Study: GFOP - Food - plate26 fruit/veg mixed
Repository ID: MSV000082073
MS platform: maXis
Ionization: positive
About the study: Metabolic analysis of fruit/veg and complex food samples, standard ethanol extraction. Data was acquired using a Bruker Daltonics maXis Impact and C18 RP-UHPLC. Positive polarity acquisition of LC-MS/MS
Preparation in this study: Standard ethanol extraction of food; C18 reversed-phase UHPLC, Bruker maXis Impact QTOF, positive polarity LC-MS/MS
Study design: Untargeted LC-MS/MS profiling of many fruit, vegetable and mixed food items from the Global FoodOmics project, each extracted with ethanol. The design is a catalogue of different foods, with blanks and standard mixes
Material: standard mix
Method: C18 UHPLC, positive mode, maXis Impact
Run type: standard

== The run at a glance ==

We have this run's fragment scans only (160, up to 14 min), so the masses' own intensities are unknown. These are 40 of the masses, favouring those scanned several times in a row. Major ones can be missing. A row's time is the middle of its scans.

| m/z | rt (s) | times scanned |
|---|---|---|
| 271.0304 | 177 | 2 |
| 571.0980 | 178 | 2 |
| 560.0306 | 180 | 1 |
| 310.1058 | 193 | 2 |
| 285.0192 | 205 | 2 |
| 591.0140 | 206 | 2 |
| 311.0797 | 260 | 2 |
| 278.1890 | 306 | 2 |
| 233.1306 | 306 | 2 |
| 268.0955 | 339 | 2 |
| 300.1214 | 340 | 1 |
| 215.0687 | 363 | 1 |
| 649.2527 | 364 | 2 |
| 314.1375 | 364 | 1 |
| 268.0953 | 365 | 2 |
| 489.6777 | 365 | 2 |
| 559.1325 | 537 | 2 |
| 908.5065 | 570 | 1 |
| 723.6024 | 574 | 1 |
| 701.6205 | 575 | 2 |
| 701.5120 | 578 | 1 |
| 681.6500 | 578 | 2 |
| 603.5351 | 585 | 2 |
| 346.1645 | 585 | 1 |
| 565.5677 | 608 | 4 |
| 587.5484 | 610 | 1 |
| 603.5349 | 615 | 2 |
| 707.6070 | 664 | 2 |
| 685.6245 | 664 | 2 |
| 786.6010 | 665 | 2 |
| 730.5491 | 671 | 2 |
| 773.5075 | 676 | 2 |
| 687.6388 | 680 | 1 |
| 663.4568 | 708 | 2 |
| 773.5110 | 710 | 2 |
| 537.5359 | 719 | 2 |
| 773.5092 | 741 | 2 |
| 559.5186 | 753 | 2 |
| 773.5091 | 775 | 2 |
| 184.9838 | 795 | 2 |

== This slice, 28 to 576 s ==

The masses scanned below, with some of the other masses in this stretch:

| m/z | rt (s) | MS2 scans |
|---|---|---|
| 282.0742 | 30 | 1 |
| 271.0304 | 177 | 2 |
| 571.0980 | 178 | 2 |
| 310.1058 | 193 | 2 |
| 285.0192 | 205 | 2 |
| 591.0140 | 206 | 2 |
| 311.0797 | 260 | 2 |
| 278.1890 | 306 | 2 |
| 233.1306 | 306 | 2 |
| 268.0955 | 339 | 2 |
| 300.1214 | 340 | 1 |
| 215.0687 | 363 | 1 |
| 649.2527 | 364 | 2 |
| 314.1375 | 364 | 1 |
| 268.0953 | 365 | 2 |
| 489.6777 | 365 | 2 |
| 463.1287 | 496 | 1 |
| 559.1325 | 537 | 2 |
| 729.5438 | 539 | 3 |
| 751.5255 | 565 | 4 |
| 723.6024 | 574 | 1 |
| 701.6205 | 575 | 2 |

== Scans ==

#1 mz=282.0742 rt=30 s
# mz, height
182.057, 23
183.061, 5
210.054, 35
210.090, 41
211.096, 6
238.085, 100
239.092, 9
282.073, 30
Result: Ion C16H12NO4+, likely [M+H]+ of C16H11NO4; structure open.
Annotated peaks: 210.054 = C13H8NO2+ (loss of C3H4O2) | 210.090 = C14H12NO+ (loss of C2O3) | 238.085 = C15H12NO2+ (loss of CO2) | 282.073 = C16H12NO4+ precursor

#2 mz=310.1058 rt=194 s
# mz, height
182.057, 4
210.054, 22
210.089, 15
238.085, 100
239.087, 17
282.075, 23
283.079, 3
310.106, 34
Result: Tentative composition C18H16NO4+.
Annotated peaks: 210.054 = C13H8NO2+ (loss of C5H8O2) | 210.089 = C14H12NO+ (loss of C4H4O3) | 238.085 = C15H12NO2+ (loss of C3H4O2) | 282.075 = C16H12NO4+ (loss of C2H4) | 310.106 = C18H16NO4+ precursor

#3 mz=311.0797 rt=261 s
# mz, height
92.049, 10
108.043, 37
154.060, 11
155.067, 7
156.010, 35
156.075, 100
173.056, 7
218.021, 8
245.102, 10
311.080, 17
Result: Likely Sulfadimethoxine, COc1cc(NS(=O)(=O)c2ccc(N)cc2)nc(OC)n1 (C12H14N4O4S, [M+H]+). Likely class: Benzene and substituted derivatives.
Annotated peaks: 92.049 = C6H6N+ from *c1ccc(N)cc1 | 108.043 = C6H6NO+ | 154.060 = C6H8N3O2+ from *Nc1cc(OC)nc(OC)n1 | 156.075 = C6H10N3O2+ from *Nc1cc(OC)nc(OC)n1 | 173.056 = C6H9N2O4+ (loss of C6H6N2S) | 245.102 = C12H13N4O2+ (loss of H2O2S) | 311.080 = C12H15N4O4S+ precursor
Chance of each structure for C12H14N4O4S [M+H]+: 0.79 Sulfadimethoxine, COc1cc(NS(=O)(=O)c2ccc(N)cc2)nc(OC)n1 | 0.09 sulphamoprine, COc1cc(OC)nc(NS(=O)(=O)c2ccc(N)cc2)n1 | 0.05 Sulfadoxine, COc1ncnc(NS(=O)(=O)c2ccc(N)cc2)c1OC | 0.07 none of these

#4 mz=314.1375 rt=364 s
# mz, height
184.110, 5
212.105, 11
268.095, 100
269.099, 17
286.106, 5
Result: Likely Coumarin 314, CCOC(=O)c1cc2cc3c4c(c2oc1=O)CCCN4CCC3 (C18H19NO4, [M+H]+). Likely class: Coumarins and derivatives.
Annotated peaks: 184.110 = C13H14N+ (loss of C5H6O4) | 212.105 = C14H14NO+ (loss of C4H6O3) | 268.095 = C16H14NO3+ (loss of C2H6O) | 286.106 = C16H16NO4+ (loss of C2H4)
Chance of each structure for C18H19NO4 [M+H]+: 0.89 Coumarin 314, CCOC(=O)c1cc2cc3c4c(c2oc1=O)CCCN4CCC3 | 0.11 none of these

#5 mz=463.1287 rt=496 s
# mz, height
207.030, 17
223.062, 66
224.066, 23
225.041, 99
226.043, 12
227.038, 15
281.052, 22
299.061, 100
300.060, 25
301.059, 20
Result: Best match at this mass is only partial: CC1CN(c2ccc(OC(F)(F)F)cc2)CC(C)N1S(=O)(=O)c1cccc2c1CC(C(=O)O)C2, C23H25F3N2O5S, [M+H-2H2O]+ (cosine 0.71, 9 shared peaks).

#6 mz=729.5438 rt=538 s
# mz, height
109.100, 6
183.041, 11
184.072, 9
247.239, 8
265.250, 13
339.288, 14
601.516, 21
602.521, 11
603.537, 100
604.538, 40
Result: Ion C41H78O8P+, likely [M+H]+ of C41H77O8P; structure open. Likely class: Glycerophospholipids.
Annotated peaks: 109.100 = C8H13+ | 183.041 = C5H12O5P+ | 339.288 = C21H39O3+ | 601.516 = C39H69O4+ | 603.537 = C39H71O4+ (loss of C2H7O4P)

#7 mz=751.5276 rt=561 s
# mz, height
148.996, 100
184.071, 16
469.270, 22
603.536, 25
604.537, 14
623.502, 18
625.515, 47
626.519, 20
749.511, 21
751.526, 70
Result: Ion C41H77NaO8P+, likely [M+Na]+ of C41H77O8P; structure open. Likely class: Glycerophospholipids.
Annotated peaks: 148.996 = C2H7NaO4P+ | 751.526 = C41H77NaO8P+ precursor

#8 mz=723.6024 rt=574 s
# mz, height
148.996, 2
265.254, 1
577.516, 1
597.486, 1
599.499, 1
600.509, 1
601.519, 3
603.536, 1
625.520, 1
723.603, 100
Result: Tentative composition C44H80N2NaO4+. Another ion of the same compound would help confirm this.
Annotated peaks: 148.996 = C4H2N2NaO3+ | 600.509 = C42H66NO+ | 723.603 = C44H80N2NaO4+ precursor

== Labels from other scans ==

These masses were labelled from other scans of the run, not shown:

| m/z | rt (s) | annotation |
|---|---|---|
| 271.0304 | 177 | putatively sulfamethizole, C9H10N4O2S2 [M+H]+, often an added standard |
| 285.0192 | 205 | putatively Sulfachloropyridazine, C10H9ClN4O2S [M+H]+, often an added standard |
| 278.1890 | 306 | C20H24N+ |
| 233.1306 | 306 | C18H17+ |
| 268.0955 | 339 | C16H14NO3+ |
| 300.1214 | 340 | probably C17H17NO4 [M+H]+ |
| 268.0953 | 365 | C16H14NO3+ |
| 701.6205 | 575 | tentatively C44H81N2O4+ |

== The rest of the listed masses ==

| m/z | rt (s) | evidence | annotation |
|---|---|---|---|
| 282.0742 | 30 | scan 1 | probably C16H11NO4 [M+H]+ |
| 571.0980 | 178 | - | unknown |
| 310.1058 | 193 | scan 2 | tentatively C18H16NO4+ |
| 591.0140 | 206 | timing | probably [2M+Na]+ of the molecule that gives 285.0192 (putatively Sulfachloropyridazine), often an added standard |
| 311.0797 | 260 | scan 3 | likely Sulfadimethoxine, C12H14N4O4S [M+H]+, often an added standard |
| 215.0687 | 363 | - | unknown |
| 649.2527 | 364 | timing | probably [2M+Na]+ of the molecule that gives 314.1375 (likely Coumarin 314), usually a lab contaminant |
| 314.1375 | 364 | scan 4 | likely Coumarin 314, C18H19NO4 [M+H]+, usually a lab contaminant |
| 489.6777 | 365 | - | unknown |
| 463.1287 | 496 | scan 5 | unknown |
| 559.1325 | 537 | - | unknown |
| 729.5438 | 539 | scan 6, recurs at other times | probably C41H77O8P [M+H]+ (perhaps background, or a peak's tail) |
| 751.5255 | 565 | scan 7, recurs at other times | probably C41H77O8P [M+Na]+ (perhaps background, or a peak's tail) |
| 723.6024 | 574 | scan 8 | tentatively C44H80N2NaO4+ |

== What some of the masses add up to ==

- At 205 s, 2 masses probably come from one molecule, putatively Sulfachloropyridazine (C10H9ClN4O2S), often an added standard: 285.0192 [M+H]+ and 591.0140 [2M+Na]+.
- At 364 s, 2 masses probably come from one molecule, likely Coumarin 314 (C18H19NO4), usually a lab contaminant: 314.1375 [M+H]+ and 649.2527 [2M+Na]+.